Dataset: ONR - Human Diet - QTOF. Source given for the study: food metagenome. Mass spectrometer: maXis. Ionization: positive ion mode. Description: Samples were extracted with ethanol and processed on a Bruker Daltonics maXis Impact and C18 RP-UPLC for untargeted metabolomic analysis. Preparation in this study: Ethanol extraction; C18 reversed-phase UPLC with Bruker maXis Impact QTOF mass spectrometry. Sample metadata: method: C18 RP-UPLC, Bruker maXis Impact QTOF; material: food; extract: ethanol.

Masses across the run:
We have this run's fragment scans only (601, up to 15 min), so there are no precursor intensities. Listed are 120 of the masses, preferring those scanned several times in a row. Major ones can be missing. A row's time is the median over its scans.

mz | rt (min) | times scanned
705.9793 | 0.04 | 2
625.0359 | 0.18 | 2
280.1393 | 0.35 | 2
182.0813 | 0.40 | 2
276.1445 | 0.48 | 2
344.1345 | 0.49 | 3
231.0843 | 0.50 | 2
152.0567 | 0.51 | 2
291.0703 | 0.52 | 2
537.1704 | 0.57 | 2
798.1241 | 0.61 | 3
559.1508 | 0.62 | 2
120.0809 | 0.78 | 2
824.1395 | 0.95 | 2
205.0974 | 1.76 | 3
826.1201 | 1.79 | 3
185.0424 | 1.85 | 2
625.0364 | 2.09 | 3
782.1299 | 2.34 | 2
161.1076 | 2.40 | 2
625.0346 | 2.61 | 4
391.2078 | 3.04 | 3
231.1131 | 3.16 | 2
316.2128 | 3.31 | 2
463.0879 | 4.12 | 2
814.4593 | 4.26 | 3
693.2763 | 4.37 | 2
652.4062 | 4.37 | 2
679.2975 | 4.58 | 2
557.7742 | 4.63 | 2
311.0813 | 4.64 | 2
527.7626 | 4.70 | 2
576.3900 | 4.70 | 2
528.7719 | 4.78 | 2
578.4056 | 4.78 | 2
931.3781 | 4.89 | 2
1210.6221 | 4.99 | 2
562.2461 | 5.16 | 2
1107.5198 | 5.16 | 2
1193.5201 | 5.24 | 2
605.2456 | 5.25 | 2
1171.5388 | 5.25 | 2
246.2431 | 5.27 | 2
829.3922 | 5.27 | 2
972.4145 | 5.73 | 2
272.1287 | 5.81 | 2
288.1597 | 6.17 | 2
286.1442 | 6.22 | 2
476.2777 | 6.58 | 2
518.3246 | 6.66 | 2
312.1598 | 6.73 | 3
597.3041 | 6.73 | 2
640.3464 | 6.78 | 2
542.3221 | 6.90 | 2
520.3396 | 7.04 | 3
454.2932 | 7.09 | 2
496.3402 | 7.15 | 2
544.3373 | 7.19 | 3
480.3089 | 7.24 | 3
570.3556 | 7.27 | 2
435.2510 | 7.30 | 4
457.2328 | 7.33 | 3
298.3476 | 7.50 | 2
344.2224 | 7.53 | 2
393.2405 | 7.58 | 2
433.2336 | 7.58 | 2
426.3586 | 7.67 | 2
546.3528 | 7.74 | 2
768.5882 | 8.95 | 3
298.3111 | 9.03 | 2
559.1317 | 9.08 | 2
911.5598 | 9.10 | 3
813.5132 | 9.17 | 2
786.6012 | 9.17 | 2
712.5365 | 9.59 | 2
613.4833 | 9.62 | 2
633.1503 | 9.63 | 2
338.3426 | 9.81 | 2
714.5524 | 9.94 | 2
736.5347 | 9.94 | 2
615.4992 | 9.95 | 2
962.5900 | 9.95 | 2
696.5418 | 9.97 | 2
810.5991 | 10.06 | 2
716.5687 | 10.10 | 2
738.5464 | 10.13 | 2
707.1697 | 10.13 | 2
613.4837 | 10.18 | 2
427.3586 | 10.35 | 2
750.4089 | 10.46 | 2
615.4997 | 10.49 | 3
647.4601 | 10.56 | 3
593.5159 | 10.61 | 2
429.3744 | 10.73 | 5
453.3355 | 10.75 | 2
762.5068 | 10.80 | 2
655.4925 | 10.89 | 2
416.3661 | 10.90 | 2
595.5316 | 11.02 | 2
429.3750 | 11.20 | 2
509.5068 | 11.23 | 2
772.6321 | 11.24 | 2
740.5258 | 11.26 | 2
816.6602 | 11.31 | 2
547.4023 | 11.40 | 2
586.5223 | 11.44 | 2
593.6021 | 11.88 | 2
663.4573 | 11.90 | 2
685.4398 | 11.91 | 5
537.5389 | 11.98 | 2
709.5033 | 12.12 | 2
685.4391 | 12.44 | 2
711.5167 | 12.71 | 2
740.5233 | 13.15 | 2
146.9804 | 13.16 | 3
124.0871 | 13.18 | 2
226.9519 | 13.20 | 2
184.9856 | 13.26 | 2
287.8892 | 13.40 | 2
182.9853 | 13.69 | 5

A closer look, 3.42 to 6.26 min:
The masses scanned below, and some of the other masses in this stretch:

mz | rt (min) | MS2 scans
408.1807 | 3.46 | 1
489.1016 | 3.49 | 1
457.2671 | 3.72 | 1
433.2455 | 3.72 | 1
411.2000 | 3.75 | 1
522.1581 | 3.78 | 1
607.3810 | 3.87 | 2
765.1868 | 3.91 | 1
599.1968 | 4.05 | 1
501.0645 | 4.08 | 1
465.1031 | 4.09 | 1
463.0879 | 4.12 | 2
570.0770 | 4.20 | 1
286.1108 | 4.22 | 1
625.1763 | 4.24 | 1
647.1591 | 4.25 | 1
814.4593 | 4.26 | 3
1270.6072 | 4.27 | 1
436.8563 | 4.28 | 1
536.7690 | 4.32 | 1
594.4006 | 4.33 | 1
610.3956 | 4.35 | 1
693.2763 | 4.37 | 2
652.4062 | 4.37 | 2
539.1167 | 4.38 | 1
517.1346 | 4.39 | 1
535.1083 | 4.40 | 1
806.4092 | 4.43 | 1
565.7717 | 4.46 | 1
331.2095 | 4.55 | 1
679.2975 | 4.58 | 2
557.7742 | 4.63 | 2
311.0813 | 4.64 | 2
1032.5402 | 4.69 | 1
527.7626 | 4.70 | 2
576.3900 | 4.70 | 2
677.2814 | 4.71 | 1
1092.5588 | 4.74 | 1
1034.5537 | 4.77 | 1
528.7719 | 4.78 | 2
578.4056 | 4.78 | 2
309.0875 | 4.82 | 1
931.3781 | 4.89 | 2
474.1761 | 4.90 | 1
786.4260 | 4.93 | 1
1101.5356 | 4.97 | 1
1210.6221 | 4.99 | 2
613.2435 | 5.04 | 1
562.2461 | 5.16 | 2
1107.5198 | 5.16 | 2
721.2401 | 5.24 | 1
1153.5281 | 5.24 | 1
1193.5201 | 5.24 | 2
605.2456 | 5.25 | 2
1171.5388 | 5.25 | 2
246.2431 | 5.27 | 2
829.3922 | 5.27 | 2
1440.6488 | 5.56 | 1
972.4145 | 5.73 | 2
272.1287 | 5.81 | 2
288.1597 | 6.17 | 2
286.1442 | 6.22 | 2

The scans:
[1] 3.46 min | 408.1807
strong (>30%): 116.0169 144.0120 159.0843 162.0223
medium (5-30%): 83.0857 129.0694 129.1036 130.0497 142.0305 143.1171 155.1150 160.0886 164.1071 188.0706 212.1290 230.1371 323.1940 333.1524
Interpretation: Likely formula C16H29N3O7S ([M+H]+, ion C16H30N3O7S+). Class: Carboxylic acids and derivatives.
Peaks:
83.0857 C6H11+
116.0169 C4H6NOS+
129.0694 C10H9+
130.0497 C5H8NO3+
143.1171 C7H15N2O+
144.0120 C5H6NO2S+
159.0843 C8H15OS+
162.0223 C5H8NO3S+
164.1071 C10H14NO+
188.0706 C11H10NO2+
212.1290 C11H18NO3+
333.1524 C13H23N3O7+•

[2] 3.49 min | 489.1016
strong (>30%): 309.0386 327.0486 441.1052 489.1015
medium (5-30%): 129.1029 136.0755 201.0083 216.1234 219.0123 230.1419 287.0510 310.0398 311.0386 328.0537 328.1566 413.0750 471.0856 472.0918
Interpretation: Tentative composition C21H22NaO12+.

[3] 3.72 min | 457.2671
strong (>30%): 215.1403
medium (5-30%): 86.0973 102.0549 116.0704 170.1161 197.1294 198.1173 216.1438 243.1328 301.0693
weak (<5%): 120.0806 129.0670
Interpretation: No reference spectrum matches. No formula scored well. Fragments with one fitting formula: 116.0704 C5H10NO2+, 102.0549 C4H8NO2+.

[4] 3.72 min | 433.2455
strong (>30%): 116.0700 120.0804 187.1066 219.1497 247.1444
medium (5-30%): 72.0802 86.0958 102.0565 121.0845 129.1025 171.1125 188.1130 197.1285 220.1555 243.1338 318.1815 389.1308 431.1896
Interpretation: Likely CC(NC(=O)C(NC(=O)C(N)Cc1ccccc1)C(C)C)C(=O)N1CCCC1C(=O)O or a close isomer (C22H32N4O5, [M+H]+). Class: Polypeptides.
Peaks:
72.0802 C4H10N+
86.0958 C5H12N+
116.0700 C5H10NO2+
120.0804 C8H10N+
129.1025 C6H13N2O+
171.1125 C8H15N2O2+
197.1285 C10H17N2O2+
219.1497 C13H19N2O+
243.1338 C11H19N2O4+
247.1444 C14H19N2O2+
318.1815 C17H24N3O3+

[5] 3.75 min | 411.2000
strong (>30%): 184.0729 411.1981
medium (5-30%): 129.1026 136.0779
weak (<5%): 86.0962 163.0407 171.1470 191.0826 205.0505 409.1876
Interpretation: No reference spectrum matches. No formula scored well. Fragments with one fitting formula: 129.1026 C6H13N2O+, 86.0962 C5H12N+.

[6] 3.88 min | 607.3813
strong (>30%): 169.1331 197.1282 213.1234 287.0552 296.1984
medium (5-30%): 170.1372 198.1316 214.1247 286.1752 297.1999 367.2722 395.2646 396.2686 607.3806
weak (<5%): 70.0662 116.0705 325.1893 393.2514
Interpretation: Likely formula C30H50N6O7 ([M+H]+, ion C30H51N6O7+). Class: Polypeptides.
Candidates for C30H50N6O7 [M+H]+, with the chance of each:
CC(C)C(NC(=O)C1CCCN1)C(=O)NC(C(=O)NC(C(=O)N1CCCC1C(=O)N1CCCC1C(=O)O)C(C)C)C(C)C (0.21)
CC(C)C(N)C(=O)N1CCCC1C(=O)NC(C(=O)NC(C(=O)N1CCCC1C(=O)N1CCCC1C(=O)O)C(C)C)C(C)C (in silico) (0.06)
not listed (0.73)
Peaks:
70.0662 C4H8N+
116.0705 C5H10NO2+
169.1331 C9H17N2O+
197.1282 C10H17N2O2+
213.1234 C10H17N2O3+
287.0552 C15H11O6+
296.1984 C17H28O4+•
395.2646 C20H35N4O4+
607.3806 precursor

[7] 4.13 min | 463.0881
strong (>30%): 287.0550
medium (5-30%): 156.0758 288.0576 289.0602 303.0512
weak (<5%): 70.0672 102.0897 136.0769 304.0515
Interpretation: Composition C21H19O12+; not identified further. Class: Flavonoids.
Candidates, with the chance of each:
O=C(O)C1OC(Oc2cc3c(O)cc(O)cc3[o+]c2-c2ccc(O)c(O)c2)C(O)C(O)C1O as [M]+ (0.10)
O=C(O)C1OC(Oc2cc(O)c3cc(O)c(-c4ccc(O)c(O)c4)[o+]c3c2)C(O)C(O)C1O as [M]+ (0.05)
Luteolin 7-glucuronide, O=C(O)C1OC(Oc2cc(O)c3c(=O)cc(-c4ccc(O)c(O)c4)oc3c2)C(O)C(O)C1O as [M+H]+ (0.04)
not listed (0.81)
Peaks:
287.0550 C15H11O6+
303.0512 C15H11O7+

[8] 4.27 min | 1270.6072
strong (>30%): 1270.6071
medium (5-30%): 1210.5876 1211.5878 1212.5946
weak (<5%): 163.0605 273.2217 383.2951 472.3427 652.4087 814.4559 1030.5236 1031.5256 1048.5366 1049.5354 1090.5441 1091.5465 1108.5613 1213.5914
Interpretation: Likely formula C58H95NO29 ([M+H]+, ion C58H96NO29+). Class: Steroids and steroid derivatives.
Candidates for C58H95NO29 [M+H]+, with the chance of each:
Esculeoside A, CC(=O)OC1CC(COC2OC(CO)C(O)C(O)C2O)CNC12OC1CC3C4CCC5CC(OC6OC(CO)C(OC7OC(CO)C(O)C(OC8OCC(O)C(O)C8O)C7OC7OC(CO)C(O)C(O)C7O)C(O)C6O)CCC5(C)C4CCC3(C)C1C2C (0.47)
CC(=O)OC1C(OC2OC(CO)C(O)C(O)C2O)C(C)CNC12OC1CC3C4CCC5CC(OC6OC(CO)C(OC7OC(CO)C(O)C(OC8OCC(O)C(O)C8O)C7OC7OC(CO)C(O)C(O)C7O)C(O)C6O)CCC5(C)C4CCC3(C)C1C2C (0.09)
CC(=O)OC1CC(COC2OC(CO)C(O)C(O)C2O)CNC12OC1CC3C4CCC5CC(OC6OC(CO)C(OC7OC(CO)C(OC8OCC(O)C(O)C8O)C(O)C7OC7OC(CO)C(O)C(O)C7O)C(O)C6O)CCC5(C)C4CCC3(C)C1C2C (0.09)
CC(=O)OC1CC(COC2OC(CO)C(O)C(O)C2O)CNC12OC1CC3C4CCC5CC(OC6OC(CO)C(OC7OC(CO)C(O)C(O)C7OC7OC(CO)C(O)C(OC8OCC(O)C(O)C8O)C7O)C(O)C6O)CCC5(C)C4CCC3(C)C1C2C (0.06)
not listed (0.29)
Peaks:
163.0605 C6H11O5+
273.2217 C19H29O+
383.2951 C26H39O2+
472.3427 C29H46NO4+
1030.5236 C50H80NO21+
1031.5256 C47H83O24+
1049.5354 C47H85O25+
1090.5441 C52H84NO23+
1210.5876 C56H92NO27+ loss of C2H4O2
1270.6071 precursor

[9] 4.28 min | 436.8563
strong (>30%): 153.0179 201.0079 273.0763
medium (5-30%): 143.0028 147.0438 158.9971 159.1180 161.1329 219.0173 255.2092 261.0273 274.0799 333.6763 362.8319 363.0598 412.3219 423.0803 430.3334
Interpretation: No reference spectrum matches. No formula scored well. Fragments with one fitting formula: 161.1329 C12H17+.

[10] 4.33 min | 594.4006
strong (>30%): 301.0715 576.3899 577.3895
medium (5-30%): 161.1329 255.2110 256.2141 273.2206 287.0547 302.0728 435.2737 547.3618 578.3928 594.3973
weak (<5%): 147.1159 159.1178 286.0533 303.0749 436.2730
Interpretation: Likely formula C33H55NO8 ([M+H]+, ion C33H56NO8+). Class: Steroids and steroid derivatives.
Peaks:
161.1329 C12H17+
255.2110 C19H27+
273.2206 C19H29O+
287.0547 C15H11O6+
301.0715 C16H13O6+
435.2737 C25H39O6+
547.3618 C32H51O7+ loss of CH5NO
576.3899 C33H54NO7+ loss of H2O
594.3973 precursor

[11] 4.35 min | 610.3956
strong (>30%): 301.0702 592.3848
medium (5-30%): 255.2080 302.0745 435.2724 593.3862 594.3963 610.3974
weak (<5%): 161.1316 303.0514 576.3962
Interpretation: Tentative composition C33H56NO9+. Class: Steroids and steroid derivatives. This scan alone may not settle the call.
Peaks:
301.0702 C16H13O6+
592.3848 C33H54NO8+ loss of H2O
610.3974 precursor

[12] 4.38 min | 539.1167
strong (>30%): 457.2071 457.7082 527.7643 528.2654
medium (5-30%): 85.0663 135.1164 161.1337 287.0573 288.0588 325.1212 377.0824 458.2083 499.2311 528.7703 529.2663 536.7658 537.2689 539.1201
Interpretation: Tentative composition C22H28KO13+. Another ion of the same compound would help confirm this. Some main peaks are unassigned, so the spectrum may be mixed.

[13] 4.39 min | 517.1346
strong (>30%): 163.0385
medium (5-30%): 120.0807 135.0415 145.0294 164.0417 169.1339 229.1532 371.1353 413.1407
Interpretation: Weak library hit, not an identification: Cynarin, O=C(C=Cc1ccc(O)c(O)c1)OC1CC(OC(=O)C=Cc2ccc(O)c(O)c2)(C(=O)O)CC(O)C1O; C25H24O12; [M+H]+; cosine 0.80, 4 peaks. No formula scored well. Fragments with one fitting formula: 169.1339 C9H17N2O+, 120.0807 C8H10N+.

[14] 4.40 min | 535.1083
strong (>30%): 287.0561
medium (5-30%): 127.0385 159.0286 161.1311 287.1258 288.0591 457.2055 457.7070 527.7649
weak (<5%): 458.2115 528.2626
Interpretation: Likely formula C24H22O14 ([M+H]+, ion C24H23O14+).
Candidates, with the chance of each:
Luteolin 7-O-(6''-malonylglucoside), O=C(O)CC(=O)OCC1OC(Oc2cc(O)c3c(=O)cc(-c4ccc(O)c(O)c4)oc3c2)C(O)C(O)C1O as [M+H]+ (0.13)
O=C(O)CC(=O)OCC1OC(Oc2cc3c(O)cc(O)cc3[o+]c2-c2ccc(O)c(O)c2)C(O)C(O)C1O as [M]+ (0.07)
not listed (0.80)
Peaks:
127.0385 C6H7O3+
159.0286 C6H7O5+
287.0561 C15H11O6+

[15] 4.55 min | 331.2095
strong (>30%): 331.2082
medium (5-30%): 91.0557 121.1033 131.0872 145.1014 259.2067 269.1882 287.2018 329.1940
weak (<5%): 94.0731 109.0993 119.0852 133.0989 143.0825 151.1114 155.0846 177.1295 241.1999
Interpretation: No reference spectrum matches. No formula scored well. Fragments with one fitting formula: 145.1014 C11H13+, 119.0852 C9H11+.

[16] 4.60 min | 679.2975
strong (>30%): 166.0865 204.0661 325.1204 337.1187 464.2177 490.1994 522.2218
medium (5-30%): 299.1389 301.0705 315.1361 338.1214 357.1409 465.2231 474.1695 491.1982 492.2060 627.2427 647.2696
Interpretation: [M+H]+ of C35H42N4O10; best candidate, uncertain: Hv-NCC-1, COC(=O)C1C(=O)c2c([nH]c(Cc3[nH]c(C=O)c(C)c3CCO)c2C)C1c1[nH]c(CC2NC(=O)C(C(O)CO)=C2C)c(C)c1CCC(=O)O. Class: Tetrapyrroles and derivatives.
Candidates for C35H42N4O10 [M+H]+, with the chance of each:
Hv-NCC-1, COC(=O)C1C(=O)c2c([nH]c(Cc3[nH]c(C=O)c(C)c3CCO)c2C)C1c1[nH]c(CC2NC(=O)C(C(O)CO)=C2C)c(C)c1CCC(=O)O (0.67)
not listed (0.33)
Peaks:
166.0865 C9H12NO2+
204.0661 C11H10NO3+
299.1389 C17H19N2O3+
301.0705 C16H13O6+
315.1361 C20H17N3O+•
325.1204 C21H15N3O+•
337.1187 C19H17N2O4+
357.1409 C14H21N4O7+
464.2177 C26H30N3O5+
474.1695 C28H26O7+•
522.2218 C25H34N2O10+•
647.2696 C34H39N4O9+ loss of CH4O

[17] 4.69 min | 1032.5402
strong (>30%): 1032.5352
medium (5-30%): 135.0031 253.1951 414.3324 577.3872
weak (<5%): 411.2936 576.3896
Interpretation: Tentative composition C50H82NO21+. Class: Steroids and steroid derivatives.
Peaks:
253.1951 C19H25+
411.2936 C30H37N+•
576.3896 C33H54NO7+
577.3872 C37H53O5+
1032.5352 precursor

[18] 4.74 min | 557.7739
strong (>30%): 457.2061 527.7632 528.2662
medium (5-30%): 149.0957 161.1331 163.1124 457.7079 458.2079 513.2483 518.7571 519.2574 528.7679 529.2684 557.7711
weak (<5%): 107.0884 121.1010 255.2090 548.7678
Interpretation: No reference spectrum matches. No formula scored well. Neutral losses: CH2O to 527.7632. Fragments with one fitting formula: 163.1124 C11H15O+, 161.1331 C12H17+.

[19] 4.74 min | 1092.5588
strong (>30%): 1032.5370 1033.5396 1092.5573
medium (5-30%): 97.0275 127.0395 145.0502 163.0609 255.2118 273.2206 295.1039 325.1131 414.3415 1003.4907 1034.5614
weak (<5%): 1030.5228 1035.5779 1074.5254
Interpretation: Tentative composition C52H86NO23+.
Candidates for C52H85NO23 [M+H]+, with the chance of each:
CC(=O)OC1CC(C)CNC12OC1CC3C4CCC5CC(OC6OC(CO)C(OC7OC(CO)C(O)C(OC8OCC(O)C(O)C8O)C7OC7OC(CO)C(O)C(O)C7O)C(O)C6O)CCC5(C)C4CCC3(C)C1C2C (0.40)
not listed (0.60)
Peaks:
97.0275 C5H5O2+
127.0395 C6H7O3+
145.0502 C6H9O4+
163.0609 C6H11O5+
255.2118 C19H27+
273.2206 C19H29O+
325.1131 C12H21O10+
1003.4907 C52H75O19+
1030.5228 C50H80NO21+ loss of C2H6O2
1032.5370 C50H82NO21+ loss of C2H4O2
1092.5573 precursor

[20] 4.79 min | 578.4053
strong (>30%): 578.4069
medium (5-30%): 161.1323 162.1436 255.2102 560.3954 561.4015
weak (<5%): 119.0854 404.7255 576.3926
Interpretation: Composition C33H56NO7+; not identified further. Class: Steroids and steroid derivatives.
Peaks:
119.0854 C9H11+
161.1323 C12H17+
255.2102 C19H27+
560.3954 C33H54NO6+ loss of H2O
561.4015 C33H55NO6+•
578.4069 precursor

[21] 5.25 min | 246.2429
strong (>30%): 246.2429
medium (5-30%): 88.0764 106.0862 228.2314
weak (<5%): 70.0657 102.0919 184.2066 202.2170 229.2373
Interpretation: Composition C14H32NO2+; not identified further. Class: Fatty Acyls.
Peaks:
184.2066 C12H26N+ loss of C2H6O2
202.2170 C12H28NO+ loss of C2H4O
246.2429 precursor

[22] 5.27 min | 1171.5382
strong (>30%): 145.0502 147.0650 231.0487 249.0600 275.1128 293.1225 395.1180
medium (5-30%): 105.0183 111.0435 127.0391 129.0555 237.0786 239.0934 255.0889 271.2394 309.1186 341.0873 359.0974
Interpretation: Composition C53H87O28+; not identified further. Class: Prenol lipids.
Peaks:
105.0183 C3H5O4+
111.0435 C6H7O2+
127.0391 C6H7O3+
129.0555 C6H9O3+
145.0502 C6H9O4+
147.0650 C6H11O4+
249.0600 C9H13O8+
275.1128 C12H19O7+
293.1225 C12H21O8+
309.1186 C12H21O9+
341.0873 C15H17O9+
359.0974 C15H19O10+
395.1180 C15H23O12+

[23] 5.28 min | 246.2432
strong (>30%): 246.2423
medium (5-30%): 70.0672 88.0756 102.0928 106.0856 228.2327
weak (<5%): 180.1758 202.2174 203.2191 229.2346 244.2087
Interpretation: Composition C14H32NO2+; not identified further.
Peaks:
180.1758 C12H22N+
202.2174 C12H28NO+ loss of C2H4O
228.2327 C14H30NO+ loss of H2O
246.2423 precursor

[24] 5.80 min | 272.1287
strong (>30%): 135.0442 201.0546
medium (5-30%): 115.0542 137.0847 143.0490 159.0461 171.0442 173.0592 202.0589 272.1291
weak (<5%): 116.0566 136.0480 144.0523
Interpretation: Piperyline, C16H17NO3, [M+H]+, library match (level 2). SMILES O=C(C=CC=Cc1ccc2c(c1)OCO2)N1CCCC1. (Benzodioxoles).
Peaks:
115.0542 C9H7+
135.0442 C8H7O2+
143.0490 C10H7O+
171.0442 C11H7O2+
173.0592 C11H9O2+ (piece *C=CC=Cc1ccc2c(c1)OCO2)
201.0546 C12H9O3+ (piece *C(=O)C=CC=Cc1ccc2c(c1)OCO2)
272.1291 precursor

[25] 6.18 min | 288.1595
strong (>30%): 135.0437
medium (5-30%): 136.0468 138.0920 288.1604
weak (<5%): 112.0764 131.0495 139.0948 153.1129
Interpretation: [M+H]+, C17H21NO3, C1CCCCN1C(=O)C=CCCc1ccc2c(c1)OCO2, Piperanine [level 2]. Class: Organoheterocyclic compounds / Benzodioxoles.
Peaks:
131.0495 C9H7O+
135.0437 C8H7O2+ methylenedioxybenzyl or methoxybenzoyl
138.0920 C8H12NO+ (piece *C=CC(=O)N1CCCCC1)
288.1604 precursor

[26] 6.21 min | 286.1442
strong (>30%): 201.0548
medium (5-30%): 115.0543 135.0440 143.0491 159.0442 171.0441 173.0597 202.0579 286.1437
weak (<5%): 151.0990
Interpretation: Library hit: Piperine; C17H19NO3; [M+H]+; O=C(C=CC=Cc1ccc2c(c1)OCO2)N1CCCCC1. Compound class: Alkaloids and derivatives.
Peaks:
115.0543 C9H7+
135.0440 C8H7O2+
143.0491 C10H7O+
159.0442 C10H7O2+
171.0441 C11H7O2+
173.0597 C11H9O2+ (piece *C=CC=Cc1ccc2c(c1)OCO2)
201.0548 C12H9O3+ (piece *C(=O)C=CC=Cc1ccc2c(c1)OCO2)
286.1437 precursor

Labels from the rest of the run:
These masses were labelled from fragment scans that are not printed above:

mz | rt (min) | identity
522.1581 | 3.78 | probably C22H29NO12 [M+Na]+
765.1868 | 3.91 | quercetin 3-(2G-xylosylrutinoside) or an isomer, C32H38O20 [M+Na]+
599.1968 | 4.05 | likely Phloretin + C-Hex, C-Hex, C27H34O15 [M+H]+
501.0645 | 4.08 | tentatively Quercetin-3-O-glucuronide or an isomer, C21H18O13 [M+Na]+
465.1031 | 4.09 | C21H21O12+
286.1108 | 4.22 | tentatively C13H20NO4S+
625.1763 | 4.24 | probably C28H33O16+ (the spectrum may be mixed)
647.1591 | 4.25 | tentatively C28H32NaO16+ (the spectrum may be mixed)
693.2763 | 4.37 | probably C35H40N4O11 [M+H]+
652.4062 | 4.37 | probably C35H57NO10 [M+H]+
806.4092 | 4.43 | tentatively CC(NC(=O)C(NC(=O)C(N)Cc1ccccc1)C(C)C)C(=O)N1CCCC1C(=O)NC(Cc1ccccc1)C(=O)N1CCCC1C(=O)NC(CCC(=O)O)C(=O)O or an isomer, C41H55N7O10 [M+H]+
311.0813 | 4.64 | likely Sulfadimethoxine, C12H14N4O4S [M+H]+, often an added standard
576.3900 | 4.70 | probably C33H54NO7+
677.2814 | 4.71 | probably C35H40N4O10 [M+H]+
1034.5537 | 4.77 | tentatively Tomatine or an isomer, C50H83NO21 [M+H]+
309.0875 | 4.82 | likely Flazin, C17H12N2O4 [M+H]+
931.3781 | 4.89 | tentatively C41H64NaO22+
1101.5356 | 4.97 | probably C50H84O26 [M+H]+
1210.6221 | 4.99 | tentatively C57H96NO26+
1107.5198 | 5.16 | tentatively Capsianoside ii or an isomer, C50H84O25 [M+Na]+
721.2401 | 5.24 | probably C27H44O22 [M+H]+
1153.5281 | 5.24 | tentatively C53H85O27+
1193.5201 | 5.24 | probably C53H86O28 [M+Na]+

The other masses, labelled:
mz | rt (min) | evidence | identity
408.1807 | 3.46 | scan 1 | probably C16H29N3O7S [M+H]+
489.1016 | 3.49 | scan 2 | tentatively C21H22NaO12+
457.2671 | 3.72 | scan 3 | unassigned
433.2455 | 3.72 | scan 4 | likely CC(NC(=O)C(NC(=O)C(N)Cc1ccccc1)C(C)C)C(=O)N1CCCC1C(=O)O or an isomer, C22H32N4O5 [M+H]+
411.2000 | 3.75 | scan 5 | unassigned
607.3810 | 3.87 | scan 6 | probably C30H50N6O7 [M+H]+
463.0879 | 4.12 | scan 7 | C21H19O12+
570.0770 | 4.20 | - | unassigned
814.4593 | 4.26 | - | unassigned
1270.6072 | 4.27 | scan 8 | probably C58H95NO29 [M+H]+
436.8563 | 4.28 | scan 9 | unassigned
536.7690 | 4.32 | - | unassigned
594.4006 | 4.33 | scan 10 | probably C33H55NO8 [M+H]+
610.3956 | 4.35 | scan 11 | tentatively C33H56NO9+
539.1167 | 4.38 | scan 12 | tentatively C22H28KO13+ (the spectrum may be mixed)
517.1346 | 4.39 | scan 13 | unassigned
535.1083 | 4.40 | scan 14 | probably C24H22O14 [M+H]+
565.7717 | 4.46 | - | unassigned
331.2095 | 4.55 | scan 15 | unassigned
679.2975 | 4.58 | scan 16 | tentatively Hv-NCC-1, C35H42N4O10 [M+H]+
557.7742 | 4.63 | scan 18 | unassigned
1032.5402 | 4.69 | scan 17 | tentatively C50H82NO21+
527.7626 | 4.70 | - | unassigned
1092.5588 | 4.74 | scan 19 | tentatively C52H86NO23+
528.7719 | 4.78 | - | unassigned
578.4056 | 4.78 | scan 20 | C33H56NO7+
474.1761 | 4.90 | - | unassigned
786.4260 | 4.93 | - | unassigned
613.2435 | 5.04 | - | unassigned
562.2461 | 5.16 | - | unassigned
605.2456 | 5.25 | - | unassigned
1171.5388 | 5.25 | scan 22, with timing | probably [M+H]+ of the molecule that gives 1193.5201 (C53H86O28)
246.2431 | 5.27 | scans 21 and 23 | C14H32NO2+
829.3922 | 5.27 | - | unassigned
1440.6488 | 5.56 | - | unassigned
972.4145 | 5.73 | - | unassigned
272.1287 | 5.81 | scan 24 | putatively Piperyline, C16H17NO3 [M+H]+
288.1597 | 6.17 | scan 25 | putatively Piperanine, C17H21NO3 [M+H]+
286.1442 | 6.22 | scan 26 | putatively Piperine, C17H19NO3 [M+H]+

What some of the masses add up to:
- At 5.24 min, 2 masses probably come from one molecule, C53H86O28: 1193.5201 [M+Na]+ and 1171.5388 [M+H]+.